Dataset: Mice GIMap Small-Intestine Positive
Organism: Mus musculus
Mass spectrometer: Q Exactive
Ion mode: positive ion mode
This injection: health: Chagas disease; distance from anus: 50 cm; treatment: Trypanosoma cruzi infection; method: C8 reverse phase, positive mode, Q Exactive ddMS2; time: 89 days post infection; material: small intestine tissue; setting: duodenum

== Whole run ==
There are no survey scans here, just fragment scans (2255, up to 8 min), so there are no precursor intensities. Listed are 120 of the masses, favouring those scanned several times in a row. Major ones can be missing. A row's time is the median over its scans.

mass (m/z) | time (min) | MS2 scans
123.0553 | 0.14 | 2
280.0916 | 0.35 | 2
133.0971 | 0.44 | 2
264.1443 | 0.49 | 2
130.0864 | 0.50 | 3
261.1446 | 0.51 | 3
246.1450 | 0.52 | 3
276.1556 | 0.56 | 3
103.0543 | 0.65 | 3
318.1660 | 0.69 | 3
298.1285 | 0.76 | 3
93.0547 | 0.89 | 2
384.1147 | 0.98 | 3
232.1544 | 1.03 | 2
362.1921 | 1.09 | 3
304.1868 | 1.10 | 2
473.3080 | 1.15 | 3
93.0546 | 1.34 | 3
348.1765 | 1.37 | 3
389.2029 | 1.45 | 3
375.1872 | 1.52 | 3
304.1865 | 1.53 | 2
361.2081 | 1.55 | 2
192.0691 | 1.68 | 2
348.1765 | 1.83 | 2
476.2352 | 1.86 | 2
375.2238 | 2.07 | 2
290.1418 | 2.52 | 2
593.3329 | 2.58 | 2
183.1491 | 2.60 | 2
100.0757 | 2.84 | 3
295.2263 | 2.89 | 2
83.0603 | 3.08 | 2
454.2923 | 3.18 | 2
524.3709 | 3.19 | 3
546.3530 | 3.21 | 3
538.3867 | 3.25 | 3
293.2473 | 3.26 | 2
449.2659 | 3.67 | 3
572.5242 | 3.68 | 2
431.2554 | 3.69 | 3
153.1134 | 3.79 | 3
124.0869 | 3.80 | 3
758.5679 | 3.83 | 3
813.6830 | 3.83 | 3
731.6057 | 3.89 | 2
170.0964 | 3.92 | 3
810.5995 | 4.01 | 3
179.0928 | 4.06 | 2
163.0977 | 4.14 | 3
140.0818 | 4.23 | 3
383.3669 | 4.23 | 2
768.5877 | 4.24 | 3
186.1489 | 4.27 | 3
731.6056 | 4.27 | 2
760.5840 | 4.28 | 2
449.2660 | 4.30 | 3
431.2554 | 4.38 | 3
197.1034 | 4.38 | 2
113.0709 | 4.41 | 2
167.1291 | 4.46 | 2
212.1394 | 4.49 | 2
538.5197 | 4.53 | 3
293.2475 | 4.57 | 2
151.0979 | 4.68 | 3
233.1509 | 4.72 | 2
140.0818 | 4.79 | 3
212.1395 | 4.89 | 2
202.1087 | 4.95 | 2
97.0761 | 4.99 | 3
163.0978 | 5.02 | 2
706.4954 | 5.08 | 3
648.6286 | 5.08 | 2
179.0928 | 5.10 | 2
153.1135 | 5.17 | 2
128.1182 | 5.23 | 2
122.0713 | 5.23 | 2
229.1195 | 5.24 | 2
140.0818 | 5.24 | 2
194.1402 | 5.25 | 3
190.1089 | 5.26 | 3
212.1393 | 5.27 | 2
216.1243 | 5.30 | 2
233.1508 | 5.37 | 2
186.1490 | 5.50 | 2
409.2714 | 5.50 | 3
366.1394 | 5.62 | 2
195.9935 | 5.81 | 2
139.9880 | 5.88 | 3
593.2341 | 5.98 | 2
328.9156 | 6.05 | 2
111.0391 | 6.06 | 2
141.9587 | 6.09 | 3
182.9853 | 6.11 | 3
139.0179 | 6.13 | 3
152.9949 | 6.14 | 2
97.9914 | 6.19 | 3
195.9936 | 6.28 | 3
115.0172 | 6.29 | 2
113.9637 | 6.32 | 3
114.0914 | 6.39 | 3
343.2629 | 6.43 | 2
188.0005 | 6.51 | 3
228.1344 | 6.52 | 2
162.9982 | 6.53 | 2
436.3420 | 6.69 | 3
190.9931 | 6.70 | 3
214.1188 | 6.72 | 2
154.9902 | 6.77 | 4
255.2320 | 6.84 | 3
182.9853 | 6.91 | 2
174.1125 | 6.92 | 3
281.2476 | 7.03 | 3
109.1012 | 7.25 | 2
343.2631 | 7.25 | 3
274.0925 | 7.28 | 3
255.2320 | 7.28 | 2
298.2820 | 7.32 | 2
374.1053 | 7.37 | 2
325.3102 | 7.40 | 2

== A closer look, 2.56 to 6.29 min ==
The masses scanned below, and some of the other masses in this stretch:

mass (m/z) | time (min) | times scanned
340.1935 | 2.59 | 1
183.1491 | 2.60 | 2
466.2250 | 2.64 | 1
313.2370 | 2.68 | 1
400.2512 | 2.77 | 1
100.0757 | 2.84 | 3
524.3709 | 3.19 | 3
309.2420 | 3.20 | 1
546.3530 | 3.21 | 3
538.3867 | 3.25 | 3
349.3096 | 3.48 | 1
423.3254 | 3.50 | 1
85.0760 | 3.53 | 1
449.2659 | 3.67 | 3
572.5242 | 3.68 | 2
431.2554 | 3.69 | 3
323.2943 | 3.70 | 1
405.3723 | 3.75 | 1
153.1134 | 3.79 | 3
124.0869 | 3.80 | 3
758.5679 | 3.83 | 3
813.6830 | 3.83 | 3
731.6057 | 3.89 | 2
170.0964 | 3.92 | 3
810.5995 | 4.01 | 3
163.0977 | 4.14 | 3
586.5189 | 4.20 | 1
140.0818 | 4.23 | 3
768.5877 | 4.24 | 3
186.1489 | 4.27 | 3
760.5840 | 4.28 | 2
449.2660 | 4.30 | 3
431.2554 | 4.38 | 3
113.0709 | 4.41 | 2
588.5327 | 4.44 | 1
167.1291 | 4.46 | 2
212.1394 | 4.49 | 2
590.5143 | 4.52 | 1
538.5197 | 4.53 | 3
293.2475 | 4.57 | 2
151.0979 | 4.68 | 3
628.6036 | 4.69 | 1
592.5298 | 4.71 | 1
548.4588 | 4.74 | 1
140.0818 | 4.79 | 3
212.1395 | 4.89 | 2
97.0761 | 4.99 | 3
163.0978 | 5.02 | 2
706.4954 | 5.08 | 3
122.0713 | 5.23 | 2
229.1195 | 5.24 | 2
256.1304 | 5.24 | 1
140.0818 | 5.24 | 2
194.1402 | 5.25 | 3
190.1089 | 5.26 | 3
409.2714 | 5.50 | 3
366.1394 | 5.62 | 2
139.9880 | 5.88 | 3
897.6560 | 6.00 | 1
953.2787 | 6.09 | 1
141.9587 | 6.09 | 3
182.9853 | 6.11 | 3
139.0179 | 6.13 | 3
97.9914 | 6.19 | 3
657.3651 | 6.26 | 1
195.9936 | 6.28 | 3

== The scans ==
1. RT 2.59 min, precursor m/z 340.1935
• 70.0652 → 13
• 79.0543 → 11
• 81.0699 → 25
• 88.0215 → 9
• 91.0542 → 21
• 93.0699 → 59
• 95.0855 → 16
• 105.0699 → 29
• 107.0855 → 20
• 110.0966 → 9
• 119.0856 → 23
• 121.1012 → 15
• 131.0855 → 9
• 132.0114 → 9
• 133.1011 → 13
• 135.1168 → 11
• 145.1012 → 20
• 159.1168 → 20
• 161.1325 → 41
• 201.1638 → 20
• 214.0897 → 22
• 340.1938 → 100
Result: Composition C18H30NO3S+; not identified further. Estimated probability 0.99.
Assigned peaks: m/z 70.0652 C4H8N+; m/z 79.0543 C6H7+; m/z 81.0699 C6H9+; m/z 88.0215 C3H6NS+; m/z 91.0542 C7H7+; m/z 93.0699 C7H9+; m/z 95.0855 C7H11+; m/z 105.0699 C8H9+; m/z 107.0855 C8H11+; m/z 110.0966 C7H12N+; m/z 119.0856 C9H11+; m/z 121.1012 C9H13+; m/z 131.0855 C10H11+; m/z 132.0114 C4H6NO2S+; m/z 133.1011 C10H13+; m/z 135.1168 C10H15+; m/z 145.1012 C11H13+; m/z 159.1168 C12H15+; m/z 161.1325 C12H17+; m/z 201.1638 C15H21+; m/z 214.0897 C10H16NO2S+; m/z 340.1938 C18H30NO3S+ (precursor)

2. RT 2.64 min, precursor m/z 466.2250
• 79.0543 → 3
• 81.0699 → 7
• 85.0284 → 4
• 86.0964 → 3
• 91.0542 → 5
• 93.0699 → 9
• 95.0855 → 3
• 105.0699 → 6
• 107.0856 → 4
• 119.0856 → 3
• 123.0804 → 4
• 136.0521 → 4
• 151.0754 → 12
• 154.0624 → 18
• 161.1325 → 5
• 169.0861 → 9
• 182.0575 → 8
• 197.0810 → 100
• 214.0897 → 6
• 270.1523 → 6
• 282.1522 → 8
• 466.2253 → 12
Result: Candidate ion formulas, none certain: C24H36NO6S+, score 0.62. If C24H36NO6S+: fragments: 282.1522 C15H24NO2S+, 270.1523 C14H24NO2S+, 214.0897 C10H16NO2S+, 197.0810 C10H13O4+, 169.0861 C9H13O3+, 161.1325 C12H17+, 151.0754 C9H11O2+, 123.0804 C8H11O+, 105.0699 C8H9+, 93.0699 C7H9+, 91.0542 C7H7+, 81.0699 C6H9+. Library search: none.

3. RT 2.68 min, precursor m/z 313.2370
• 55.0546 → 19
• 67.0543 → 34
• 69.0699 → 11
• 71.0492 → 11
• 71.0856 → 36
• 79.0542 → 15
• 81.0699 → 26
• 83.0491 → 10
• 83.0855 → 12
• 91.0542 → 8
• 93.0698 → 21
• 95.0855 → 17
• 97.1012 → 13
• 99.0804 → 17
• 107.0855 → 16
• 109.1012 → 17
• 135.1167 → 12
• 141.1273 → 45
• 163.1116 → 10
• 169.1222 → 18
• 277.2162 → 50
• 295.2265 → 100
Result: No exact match. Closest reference: 8-hydroxy-8-(3-octyloxiran-2-yl)octanoic acid, CCCCCCCCC1OC1C(O)CCCCCCC(=O)O ([M+H-H2O]+ 297.2424), shifted by +15.9949 (+O). (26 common, 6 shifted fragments) That gives C18H33O4+. The link is tentative.
Assigned peaks: m/z 55.0546 C4H7+; m/z 67.0543 C5H7+; m/z 69.0699 C5H9+; m/z 71.0492 C4H7O+; m/z 71.0856 C5H11+; m/z 79.0542 C6H7+; m/z 81.0699 C6H9+; m/z 83.0491 C5H7O+; m/z 83.0855 C6H11+; m/z 93.0698 C7H9+; m/z 95.0855 C7H11+; m/z 97.1012 C7H13+; m/z 99.0804 C6H11O+; m/z 107.0855 C8H11+; m/z 109.1012 C8H13+; m/z 135.1167 C10H15+; m/z 141.1273 C9H17O+; m/z 163.1116 C11H15O+; m/z 277.2162 C18H29O2+ (loss of 2 H2O); m/z 295.2265 C18H31O3+ (loss of H2O)

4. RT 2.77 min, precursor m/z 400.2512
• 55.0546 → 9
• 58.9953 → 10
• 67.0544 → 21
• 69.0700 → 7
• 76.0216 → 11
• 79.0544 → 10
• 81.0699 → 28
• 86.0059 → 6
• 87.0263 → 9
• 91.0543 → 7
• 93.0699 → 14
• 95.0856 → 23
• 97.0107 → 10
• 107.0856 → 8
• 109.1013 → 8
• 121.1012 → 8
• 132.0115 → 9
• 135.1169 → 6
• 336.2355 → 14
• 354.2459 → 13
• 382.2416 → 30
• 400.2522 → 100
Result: Likely formula C21H37NO4S ([M+H]+, ion C21H38NO4S+). Estimated probability 0.70.
Assigned peaks: m/z 55.0546 C4H7+; m/z 58.9953 C2H3S+; m/z 67.0544 C5H7+; m/z 69.0700 C5H9+; m/z 76.0216 C2H6NS+; m/z 79.0544 C6H7+; m/z 81.0699 C6H9+; m/z 86.0059 C3H4NS+; m/z 87.0263 C4H7S+; m/z 91.0543 C7H7+; m/z 93.0699 C7H9+; m/z 95.0856 C7H11+; m/z 97.0107 C5H5S+; m/z 107.0856 C8H11+; m/z 109.1013 C8H13+; m/z 121.1012 C9H13+; m/z 132.0115 C4H6NO2S+; m/z 135.1169 C10H15+; m/z 336.2355 C20H34NOS+ (loss of CH2O2 + H2O); m/z 354.2459 C20H36NO2S+ (loss of CH2O2); m/z 382.2416 C21H36NO3S+ (loss of H2O); m/z 400.2522 C21H38NO4S+ (precursor)

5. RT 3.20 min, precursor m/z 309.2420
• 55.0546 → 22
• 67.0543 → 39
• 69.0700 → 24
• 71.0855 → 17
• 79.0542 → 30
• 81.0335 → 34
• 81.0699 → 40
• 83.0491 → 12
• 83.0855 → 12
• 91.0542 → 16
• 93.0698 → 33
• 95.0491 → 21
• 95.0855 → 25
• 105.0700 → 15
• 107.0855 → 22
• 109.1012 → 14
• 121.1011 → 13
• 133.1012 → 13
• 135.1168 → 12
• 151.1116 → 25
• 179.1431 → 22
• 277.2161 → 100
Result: Composition C19H33O3+; not identified further. Estimated probability 1.00.
Assigned peaks: m/z 55.0546 C4H7+; m/z 67.0543 C5H7+; m/z 69.0700 C5H9+; m/z 71.0855 C5H11+; m/z 79.0542 C6H7+; m/z 81.0335 C5H5O+; m/z 81.0699 C6H9+; m/z 83.0491 C5H7O+; m/z 83.0855 C6H11+; m/z 91.0542 C7H7+; m/z 93.0698 C7H9+; m/z 95.0491 C6H7O+; m/z 95.0855 C7H11+; m/z 105.0700 C8H9+; m/z 107.0855 C8H11+; m/z 109.1012 C8H13+; m/z 121.1011 C9H13+; m/z 133.1012 C10H13+; m/z 135.1168 C10H15+; m/z 151.1116 C10H15O+; m/z 179.1431 C12H19O+; m/z 277.2161 C18H29O2+ (loss of CH4O)

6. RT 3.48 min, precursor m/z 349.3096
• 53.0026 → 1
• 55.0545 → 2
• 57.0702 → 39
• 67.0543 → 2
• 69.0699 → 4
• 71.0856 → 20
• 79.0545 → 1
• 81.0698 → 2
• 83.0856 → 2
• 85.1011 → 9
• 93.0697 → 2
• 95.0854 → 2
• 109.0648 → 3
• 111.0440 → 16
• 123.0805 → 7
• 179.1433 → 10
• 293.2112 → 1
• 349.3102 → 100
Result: Likely formula C23H40O2 ([M+H]+, ion C23H41O2+). Estimated probability 0.94.
Assigned peaks: m/z 55.0545 C4H7+; m/z 57.0702 C4H9+; m/z 69.0699 C5H9+; m/z 71.0856 C5H11+; m/z 81.0698 C6H9+; m/z 83.0856 C6H11+; m/z 85.1011 C6H13+; m/z 93.0697 C7H9+; m/z 95.0854 C7H11+; m/z 109.0648 C7H9O+; m/z 111.0440 C6H7O2+; m/z 123.0805 C8H11O+; m/z 179.1433 C12H19O+; m/z 349.3102 C23H41O2+ (precursor)
Candidates for C23H40O2 [M+H]+, with the chance of each: 5-Heptadecylresorcinol, CCCCCCCCCCCCCCCCCc1cc(O)cc(O)c1: 0.24; 4-heptadecoxyphenol, CCCCCCCCCCCCCCCCCOc1ccc(O)cc1: 0.03; other: 0.73

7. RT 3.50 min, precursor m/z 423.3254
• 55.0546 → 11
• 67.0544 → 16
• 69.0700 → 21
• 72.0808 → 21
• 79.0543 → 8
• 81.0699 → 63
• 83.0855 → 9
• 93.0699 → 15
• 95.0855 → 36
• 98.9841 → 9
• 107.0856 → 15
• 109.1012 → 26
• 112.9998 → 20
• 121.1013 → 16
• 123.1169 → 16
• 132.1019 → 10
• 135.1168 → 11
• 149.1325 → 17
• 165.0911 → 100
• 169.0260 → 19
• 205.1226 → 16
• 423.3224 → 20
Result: Composition C29H43O2+; not identified further. Estimated probability 1.00.
Assigned peaks: m/z 55.0546 C4H7+; m/z 67.0544 C5H7+; m/z 69.0700 C5H9+; m/z 79.0543 C6H7+; m/z 81.0699 C6H9+; m/z 83.0855 C6H11+; m/z 93.0699 C7H9+; m/z 95.0855 C7H11+; m/z 107.0856 C8H11+; m/z 109.1012 C8H13+; m/z 121.1013 C9H13+; m/z 123.1169 C9H15+; m/z 135.1168 C10H15+; m/z 149.1325 C11H17+; m/z 165.0911 C10H13O2+; m/z 205.1226 C13H17O2+; m/z 423.3224 C29H43O2+ (precursor)

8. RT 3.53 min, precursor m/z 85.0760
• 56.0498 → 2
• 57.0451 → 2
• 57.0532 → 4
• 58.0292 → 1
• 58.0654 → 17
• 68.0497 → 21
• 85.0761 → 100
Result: Likely formula C4H8N2 ([M+H]+, ion C4H9N2+). Estimated probability 0.85.
Assigned peaks: m/z 56.0498 C3H6N+ (loss of CH3N); m/z 57.0451 C2H5N2+ (loss of C2H4); m/z 58.0654 C3H8N+ (loss of HCN); m/z 68.0497 C4H6N+ (loss of NH3); m/z 85.0761 C4H9N2+ (precursor)

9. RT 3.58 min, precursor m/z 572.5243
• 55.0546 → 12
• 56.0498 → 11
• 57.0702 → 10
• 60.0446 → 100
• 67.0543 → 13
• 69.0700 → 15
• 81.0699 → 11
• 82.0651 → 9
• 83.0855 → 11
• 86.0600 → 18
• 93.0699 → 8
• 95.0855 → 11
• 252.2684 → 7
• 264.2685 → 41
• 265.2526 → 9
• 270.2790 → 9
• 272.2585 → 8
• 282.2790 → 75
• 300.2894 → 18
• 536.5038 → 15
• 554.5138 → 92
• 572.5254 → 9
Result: Composition C34H70NO5+; not identified further. Estimated probability 1.00.
Assigned peaks: m/z 55.0546 C4H7+; m/z 56.0498 C3H6N+; m/z 57.0702 C4H9+; m/z 60.0446 C2H6NO+; m/z 67.0543 C5H7+; m/z 69.0700 C5H9+; m/z 81.0699 C6H9+; m/z 82.0651 C5H8N+; m/z 83.0855 C6H11+; m/z 86.0600 C4H8NO+; m/z 93.0699 C7H9+; m/z 95.0855 C7H11+; m/z 252.2684 C17H34N+; m/z 264.2685 C18H34N+; m/z 265.2526 C18H33O+; m/z 270.2790 C17H36NO+; m/z 272.2585 C16H34NO2+; m/z 282.2790 C18H36NO+; m/z 300.2894 C18H38NO2+; m/z 536.5038 C34H66NO3+ (loss of 2 H2O); m/z 554.5138 C34H68NO4+ (loss of H2O); m/z 572.5254 C34H70NO5+ (precursor)

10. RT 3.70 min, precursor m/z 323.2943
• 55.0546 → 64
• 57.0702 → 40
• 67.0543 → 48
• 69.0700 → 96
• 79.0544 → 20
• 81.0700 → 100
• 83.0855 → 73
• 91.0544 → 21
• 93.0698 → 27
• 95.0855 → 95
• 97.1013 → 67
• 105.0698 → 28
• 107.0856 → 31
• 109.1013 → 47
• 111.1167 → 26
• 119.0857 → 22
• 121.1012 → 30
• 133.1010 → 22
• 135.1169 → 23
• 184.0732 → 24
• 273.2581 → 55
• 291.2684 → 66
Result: Composition C21H39O2+; not identified further. Estimated probability 1.00.
Assigned peaks: m/z 55.0546 C4H7+; m/z 57.0702 C4H9+; m/z 67.0543 C5H7+; m/z 69.0700 C5H9+; m/z 79.0544 C6H7+; m/z 81.0700 C6H9+; m/z 83.0855 C6H11+; m/z 91.0544 C7H7+; m/z 93.0698 C7H9+; m/z 95.0855 C7H11+; m/z 97.1013 C7H13+; m/z 105.0698 C8H9+; m/z 107.0856 C8H11+; m/z 109.1013 C8H13+; m/z 111.1167 C8H15+; m/z 119.0857 C9H11+; m/z 121.1012 C9H13+; m/z 133.1010 C10H13+; m/z 135.1169 C10H15+; m/z 273.2581 C20H33+; m/z 291.2684 C20H35O+ (loss of CH4O)

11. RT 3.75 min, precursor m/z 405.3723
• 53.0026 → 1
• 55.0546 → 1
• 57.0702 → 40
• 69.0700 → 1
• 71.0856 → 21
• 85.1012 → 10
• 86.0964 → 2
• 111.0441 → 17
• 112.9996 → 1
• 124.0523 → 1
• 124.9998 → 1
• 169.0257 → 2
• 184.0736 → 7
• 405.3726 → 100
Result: Composition C27H49O2+; not identified further. Estimated probability 0.96.
Assigned peaks: m/z 57.0702 C4H9+; m/z 71.0856 C5H11+; m/z 85.1012 C6H13+; m/z 111.0441 C6H7O2+; m/z 405.3726 C27H49O2+ (precursor)

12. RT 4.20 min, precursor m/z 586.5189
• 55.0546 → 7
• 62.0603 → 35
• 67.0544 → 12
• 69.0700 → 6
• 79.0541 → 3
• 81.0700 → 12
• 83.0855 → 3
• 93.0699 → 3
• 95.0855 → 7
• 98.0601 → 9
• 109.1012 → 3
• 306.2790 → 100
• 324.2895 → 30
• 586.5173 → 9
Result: Composition C38H68NO3+; not identified further. Estimated probability 0.92.
Assigned peaks: m/z 55.0546 C4H7+; m/z 62.0603 C2H8NO+; m/z 67.0544 C5H7+; m/z 69.0700 C5H9+; m/z 81.0700 C6H9+; m/z 95.0855 C7H11+; m/z 98.0601 C5H8NO+; m/z 306.2790 C20H36NO+; m/z 324.2895 C20H38NO2+; m/z 586.5173 C38H68NO3+ (precursor)

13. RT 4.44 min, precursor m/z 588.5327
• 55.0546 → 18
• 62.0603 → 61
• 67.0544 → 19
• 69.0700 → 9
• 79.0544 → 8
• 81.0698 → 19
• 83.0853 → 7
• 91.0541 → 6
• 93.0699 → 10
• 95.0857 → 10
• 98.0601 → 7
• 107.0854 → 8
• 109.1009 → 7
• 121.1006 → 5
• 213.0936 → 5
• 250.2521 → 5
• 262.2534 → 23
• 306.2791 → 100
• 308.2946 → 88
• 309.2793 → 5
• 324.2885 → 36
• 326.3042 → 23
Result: Likely formula C38H69NO3 ([M+H]+, ion C38H70NO3+). Estimated probability 0.89.
Assigned peaks: m/z 55.0546 C4H7+; m/z 62.0603 C2H8NO+; m/z 67.0544 C5H7+; m/z 69.0700 C5H9+; m/z 79.0544 C6H7+; m/z 81.0698 C6H9+; m/z 83.0853 C6H11+; m/z 91.0541 C7H7+; m/z 93.0699 C7H9+; m/z 95.0857 C7H11+; m/z 98.0601 C5H8NO+; m/z 107.0854 C8H11+; m/z 109.1009 C8H13+; m/z 121.1006 C9H13+; m/z 250.2521 C17H32N+; m/z 262.2534 C18H32N+; m/z 306.2791 C20H36NO+; m/z 308.2946 C20H38NO+; m/z 309.2793 C20H37O2+; m/z 324.2885 C20H38NO2+; m/z 326.3042 C20H40NO2+
Candidates for C38H69NO3 [M+H]+, with the chance of each: CCCCCC=CCC=CCCCCCCCC(=O)NCCOC(=O)CCCCCCCC=CCCCCCCCC (in silico): 0.19; other: 0.81

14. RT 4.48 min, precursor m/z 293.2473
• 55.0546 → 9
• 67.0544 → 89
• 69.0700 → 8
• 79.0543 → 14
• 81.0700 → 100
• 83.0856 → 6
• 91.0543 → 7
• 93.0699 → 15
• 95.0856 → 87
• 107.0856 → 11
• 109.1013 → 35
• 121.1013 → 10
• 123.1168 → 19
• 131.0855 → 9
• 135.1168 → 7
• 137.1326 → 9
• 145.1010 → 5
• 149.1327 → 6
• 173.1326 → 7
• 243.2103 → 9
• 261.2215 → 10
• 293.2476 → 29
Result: Composition C19H33O2+; not identified further. Estimated probability 1.00.
Assigned peaks: m/z 55.0546 C4H7+; m/z 67.0544 C5H7+; m/z 69.0700 C5H9+; m/z 79.0543 C6H7+; m/z 81.0700 C6H9+; m/z 83.0856 C6H11+; m/z 91.0543 C7H7+; m/z 93.0699 C7H9+; m/z 95.0856 C7H11+; m/z 107.0856 C8H11+; m/z 109.1013 C8H13+; m/z 121.1013 C9H13+; m/z 123.1168 C9H15+; m/z 131.0855 C10H11+; m/z 135.1168 C10H15+; m/z 137.1326 C10H17+; m/z 145.1010 C11H13+; m/z 149.1327 C11H17+; m/z 243.2103 C18H27+; m/z 261.2215 C18H29O+ (loss of CH4O); m/z 293.2476 C19H33O2+ (precursor)

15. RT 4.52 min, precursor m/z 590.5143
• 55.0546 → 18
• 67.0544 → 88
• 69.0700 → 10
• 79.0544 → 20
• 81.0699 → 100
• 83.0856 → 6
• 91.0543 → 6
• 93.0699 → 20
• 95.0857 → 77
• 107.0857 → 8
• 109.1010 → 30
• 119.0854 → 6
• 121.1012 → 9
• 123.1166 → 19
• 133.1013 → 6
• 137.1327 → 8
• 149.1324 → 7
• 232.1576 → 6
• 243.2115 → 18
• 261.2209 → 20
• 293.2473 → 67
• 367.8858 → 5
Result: Likely formula C37H64O4 ([M+NH4]+, ion C37H68NO4+). Estimated probability 0.80.
Assigned peaks: m/z 55.0546 C4H7+; m/z 67.0544 C5H7+; m/z 69.0700 C5H9+; m/z 79.0544 C6H7+; m/z 81.0699 C6H9+; m/z 83.0856 C6H11+; m/z 91.0543 C7H7+; m/z 93.0699 C7H9+; m/z 95.0857 C7H11+; m/z 107.0857 C8H11+; m/z 109.1010 C8H13+; m/z 119.0854 C9H11+; m/z 121.1012 C9H13+; m/z 123.1166 C9H15+; m/z 133.1013 C10H13+; m/z 137.1327 C10H17+; m/z 149.1324 C11H17+; m/z 243.2115 C18H27+; m/z 261.2209 C18H29O+; m/z 293.2473 C19H33O2+

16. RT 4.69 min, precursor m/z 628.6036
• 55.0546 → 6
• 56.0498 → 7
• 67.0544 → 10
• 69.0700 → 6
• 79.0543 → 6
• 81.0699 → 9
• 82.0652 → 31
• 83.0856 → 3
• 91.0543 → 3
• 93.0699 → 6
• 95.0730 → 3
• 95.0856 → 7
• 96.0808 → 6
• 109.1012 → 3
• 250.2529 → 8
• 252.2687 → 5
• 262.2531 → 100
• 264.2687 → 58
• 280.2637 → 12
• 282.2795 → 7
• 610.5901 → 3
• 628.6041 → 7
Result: Fragments are those of a ceramide. Mass fits Cer 42:3;O2, C42H79NO3, as [M+H-H2O]+.
Assigned peaks: m/z 55.0546 C4H7+; m/z 56.0498 C3H6N+; m/z 67.0544 C5H7+; m/z 69.0700 C5H9+; m/z 79.0543 C6H7+; m/z 81.0699 C6H9+; m/z 82.0652 C5H8N+; m/z 93.0699 C7H9+; m/z 95.0856 C7H11+; m/z 96.0808 C6H10N+; m/z 250.2529 C17H32N+; m/z 252.2687 C17H34N+; m/z 262.2531 C18H32N+; m/z 264.2687 C18H34N+; m/z 280.2637 C18H34NO+; m/z 282.2795 C18H36NO+; m/z 628.6041 C42H78NO2+ (precursor)

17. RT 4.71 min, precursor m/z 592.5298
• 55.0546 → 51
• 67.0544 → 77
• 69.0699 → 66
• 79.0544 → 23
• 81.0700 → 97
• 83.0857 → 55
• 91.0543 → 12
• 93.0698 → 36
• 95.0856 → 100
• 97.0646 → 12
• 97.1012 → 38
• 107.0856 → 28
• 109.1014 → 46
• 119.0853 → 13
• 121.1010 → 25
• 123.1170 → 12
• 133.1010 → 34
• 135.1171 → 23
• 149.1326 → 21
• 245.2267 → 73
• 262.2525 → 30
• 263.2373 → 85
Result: Composition C37H70NO4+; not identified further. Estimated probability 0.92.
Assigned peaks: m/z 55.0546 C4H7+; m/z 67.0544 C5H7+; m/z 69.0699 C5H9+; m/z 79.0544 C6H7+; m/z 81.0700 C6H9+; m/z 83.0857 C6H11+; m/z 91.0543 C7H7+; m/z 93.0698 C7H9+; m/z 95.0856 C7H11+; m/z 97.0646 C6H9O+; m/z 97.1012 C7H13+; m/z 107.0856 C8H11+; m/z 109.1014 C8H13+; m/z 119.0853 C9H11+; m/z 121.1010 C9H13+; m/z 123.1170 C9H15+; m/z 133.1010 C10H13+; m/z 135.1171 C10H15+; m/z 149.1326 C11H17+; m/z 245.2267 C18H29+; m/z 262.2525 C18H32N+; m/z 263.2373 C18H31O+

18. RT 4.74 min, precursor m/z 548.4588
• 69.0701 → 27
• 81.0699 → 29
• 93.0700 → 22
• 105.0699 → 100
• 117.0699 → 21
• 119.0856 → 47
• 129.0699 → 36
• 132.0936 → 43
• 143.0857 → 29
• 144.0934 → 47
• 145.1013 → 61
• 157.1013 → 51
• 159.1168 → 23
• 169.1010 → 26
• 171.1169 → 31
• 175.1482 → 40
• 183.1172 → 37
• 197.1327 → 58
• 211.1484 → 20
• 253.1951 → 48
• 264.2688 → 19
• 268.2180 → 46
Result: By mass alone: 171.1169 C13H15+, 169.1010 C13H13+, 159.1168 C12H15+, 157.1013 C12H13+, 145.1013 C11H13+, 143.0857 C11H11+, 129.0699 C10H9+, 119.0856 C9H11+, 117.0699 C9H9+, 105.0699 C8H9+, 93.0700 C7H9+, 81.0699 C6H9+, 69.0701 C5H9+. Candidate ion formulas, none certain: C34H63NO2P+, score 0.13. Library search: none.

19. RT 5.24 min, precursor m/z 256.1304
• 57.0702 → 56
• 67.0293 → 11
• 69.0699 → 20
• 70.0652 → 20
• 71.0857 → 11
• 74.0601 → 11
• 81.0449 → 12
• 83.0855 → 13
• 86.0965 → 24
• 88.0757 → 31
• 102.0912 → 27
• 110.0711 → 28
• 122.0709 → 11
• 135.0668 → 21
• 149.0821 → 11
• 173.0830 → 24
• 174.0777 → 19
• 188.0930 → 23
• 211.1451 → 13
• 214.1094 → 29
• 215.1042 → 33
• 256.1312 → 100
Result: Composition C12H14N7+; not identified further. Another ion of the same compound would help confirm this. Estimated probability 0.95.
Assigned peaks: m/z 57.0702 C4H9+; m/z 67.0293 C3H3N2+; m/z 69.0699 C5H9+; m/z 70.0652 C4H8N+; m/z 81.0449 C4H5N2+; m/z 83.0855 C6H11+; m/z 110.0711 C5H8N3+; m/z 122.0709 C6H8N3+; m/z 135.0668 C6H7N4+; m/z 149.0821 C7H9N4+; m/z 173.0830 C9H9N4+ (loss of C3H5N3); m/z 174.0777 C8H8N5+ (loss of C4H6N2); m/z 188.0930 C9H10N5+ (loss of C3H4N2); m/z 214.1094 C11H12N5+ (loss of CH2N2); m/z 215.1042 C10H11N6+ (loss of C2H3N); m/z 256.1312 C12H14N7+ (precursor)

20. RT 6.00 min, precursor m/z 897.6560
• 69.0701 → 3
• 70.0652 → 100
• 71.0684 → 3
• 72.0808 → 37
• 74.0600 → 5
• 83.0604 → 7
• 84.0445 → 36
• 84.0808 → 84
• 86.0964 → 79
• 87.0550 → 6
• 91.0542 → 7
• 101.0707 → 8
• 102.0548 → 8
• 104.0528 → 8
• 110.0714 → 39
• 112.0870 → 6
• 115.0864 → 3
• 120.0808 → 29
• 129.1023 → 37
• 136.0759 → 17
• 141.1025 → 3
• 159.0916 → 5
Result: By mass alone: 159.0916 C10H11N2+, 136.0759 C8H10NO+, 129.1023 C6H13N2O+, 120.0808 C8H10N+, 112.0870 C5H10N3+, 110.0714 C5H8N3+, 102.0548 C4H8NO2+, 101.0707 C4H9N2O+, 91.0542 C7H7+, 87.0550 C3H7N2O+, 86.0964 C5H12N+, 84.0808 C5H10N+, 84.0445 C4H6NO+, 83.0604 C4H7N2+, 74.0600 C3H8NO+, 72.0808 C4H10N+, 70.0652 C4H8N+. No confident formula. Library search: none.

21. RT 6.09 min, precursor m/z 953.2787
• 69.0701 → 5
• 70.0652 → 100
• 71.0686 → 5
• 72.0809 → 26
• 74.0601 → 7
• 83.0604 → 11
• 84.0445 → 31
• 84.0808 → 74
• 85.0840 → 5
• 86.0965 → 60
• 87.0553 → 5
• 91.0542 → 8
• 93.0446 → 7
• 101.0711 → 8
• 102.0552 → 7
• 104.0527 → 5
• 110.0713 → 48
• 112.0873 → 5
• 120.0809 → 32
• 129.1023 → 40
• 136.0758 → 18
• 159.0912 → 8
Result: By mass alone: 159.0912 C10H11N2+, 136.0758 C8H10NO+, 129.1023 C6H13N2O+, 120.0809 C8H10N+, 110.0713 C5H8N3+, 102.0552 C4H8NO2+, 101.0711 C4H9N2O+, 93.0446 C5H5N2+, 91.0542 C7H7+, 86.0965 C5H12N+, 84.0808 C5H10N+, 84.0445 C4H6NO+, 83.0604 C4H7N2+, 74.0601 C3H8NO+, 72.0809 C4H10N+, 70.0652 C4H8N+. No confident formula. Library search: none.

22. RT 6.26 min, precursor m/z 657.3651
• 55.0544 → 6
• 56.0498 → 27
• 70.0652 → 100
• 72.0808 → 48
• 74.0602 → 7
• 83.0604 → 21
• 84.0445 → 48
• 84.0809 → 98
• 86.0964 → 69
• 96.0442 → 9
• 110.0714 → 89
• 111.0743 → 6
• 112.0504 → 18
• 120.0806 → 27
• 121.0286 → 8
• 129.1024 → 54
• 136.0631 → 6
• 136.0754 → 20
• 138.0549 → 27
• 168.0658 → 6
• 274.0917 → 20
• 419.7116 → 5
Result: By mass alone: 168.0658 C8H10NO3+, 138.0549 C7H8NO2+, 136.0754 C8H10NO+, 129.1024 C6H13N2O+, 120.0806 C8H10N+, 112.0504 C4H6N3O+, 110.0714 C5H8N3+, 96.0442 C5H6NO+, 86.0964 C5H12N+, 84.0809 C5H10N+, 84.0445 C4H6NO+, 83.0604 C4H7N2+, 74.0602 C3H8NO+, 72.0808 C4H10N+, 70.0652 C4H8N+, 56.0498 C3H6N+, 55.0544 C4H7+. No confident formula. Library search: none.

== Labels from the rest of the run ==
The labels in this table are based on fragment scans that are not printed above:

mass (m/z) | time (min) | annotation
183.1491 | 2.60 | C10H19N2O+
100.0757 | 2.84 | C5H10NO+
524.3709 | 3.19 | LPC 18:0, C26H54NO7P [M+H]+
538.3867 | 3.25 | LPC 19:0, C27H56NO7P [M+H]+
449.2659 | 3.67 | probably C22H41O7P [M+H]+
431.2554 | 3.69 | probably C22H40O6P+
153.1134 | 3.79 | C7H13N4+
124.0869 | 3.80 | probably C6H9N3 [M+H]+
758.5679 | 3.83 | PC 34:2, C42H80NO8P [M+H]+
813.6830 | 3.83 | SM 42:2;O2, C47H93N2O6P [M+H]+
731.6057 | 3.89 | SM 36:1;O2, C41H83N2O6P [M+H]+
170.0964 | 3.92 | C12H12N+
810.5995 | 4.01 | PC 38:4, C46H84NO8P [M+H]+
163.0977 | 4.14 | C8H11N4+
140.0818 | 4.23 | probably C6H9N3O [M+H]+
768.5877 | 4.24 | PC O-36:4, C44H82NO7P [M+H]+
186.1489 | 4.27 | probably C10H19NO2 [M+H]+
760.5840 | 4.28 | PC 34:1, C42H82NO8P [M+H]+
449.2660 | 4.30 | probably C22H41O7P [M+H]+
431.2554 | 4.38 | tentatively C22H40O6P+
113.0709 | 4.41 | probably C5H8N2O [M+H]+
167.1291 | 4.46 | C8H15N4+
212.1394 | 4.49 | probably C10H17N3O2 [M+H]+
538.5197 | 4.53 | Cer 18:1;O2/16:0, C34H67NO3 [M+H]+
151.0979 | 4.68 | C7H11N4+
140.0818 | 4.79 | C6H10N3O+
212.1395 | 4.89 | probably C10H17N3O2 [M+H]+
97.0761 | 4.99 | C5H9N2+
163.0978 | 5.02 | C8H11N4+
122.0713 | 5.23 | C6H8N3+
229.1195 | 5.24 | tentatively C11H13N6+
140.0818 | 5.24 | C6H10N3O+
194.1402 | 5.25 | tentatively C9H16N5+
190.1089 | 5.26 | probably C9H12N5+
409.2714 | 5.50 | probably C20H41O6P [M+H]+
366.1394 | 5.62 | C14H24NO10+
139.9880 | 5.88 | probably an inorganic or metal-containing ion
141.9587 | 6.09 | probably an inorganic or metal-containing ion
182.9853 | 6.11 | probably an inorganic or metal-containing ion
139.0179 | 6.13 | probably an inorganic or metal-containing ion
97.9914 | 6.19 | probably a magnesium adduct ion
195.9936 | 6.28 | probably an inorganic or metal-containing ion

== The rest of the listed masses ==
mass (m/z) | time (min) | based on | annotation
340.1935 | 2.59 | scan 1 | C18H30NO3S+
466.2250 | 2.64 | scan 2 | unlabelled
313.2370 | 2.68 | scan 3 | C18H33O4+
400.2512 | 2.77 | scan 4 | probably C21H37NO4S [M+H]+
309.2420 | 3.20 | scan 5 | C19H33O3+
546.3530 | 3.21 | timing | probably [M+Na]+ of the molecule that gives 524.3709 (LPC 18:0)
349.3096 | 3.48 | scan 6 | probably C23H40O2 [M+H]+
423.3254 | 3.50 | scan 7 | C29H43O2+
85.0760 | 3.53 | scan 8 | probably C4H8N2 [M+H]+
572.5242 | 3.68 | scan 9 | C34H70NO5+
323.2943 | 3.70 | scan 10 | C21H39O2+
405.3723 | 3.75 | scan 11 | C27H49O2+
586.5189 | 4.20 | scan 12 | C38H68NO3+
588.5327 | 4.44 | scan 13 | probably C38H69NO3 [M+H]+
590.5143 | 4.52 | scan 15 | probably C37H64O4 [M+NH4]+
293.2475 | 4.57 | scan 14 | C19H33O2+
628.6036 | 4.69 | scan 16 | Cer 42:3;O2, C42H79NO3 [M+H-H2O]+
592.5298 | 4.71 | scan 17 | C37H70NO4+
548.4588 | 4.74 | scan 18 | unlabelled
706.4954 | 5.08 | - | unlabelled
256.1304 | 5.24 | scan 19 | probably C12H14N7+
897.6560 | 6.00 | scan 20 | unlabelled
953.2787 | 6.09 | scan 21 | unlabelled
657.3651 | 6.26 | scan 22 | unlabelled

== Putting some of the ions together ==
- At 3.19 min, 2 masses probably come from one molecule, LPC 18:0 (C26H54NO7P): 524.3709 [M+H]+ and 546.3530 [M+Na]+.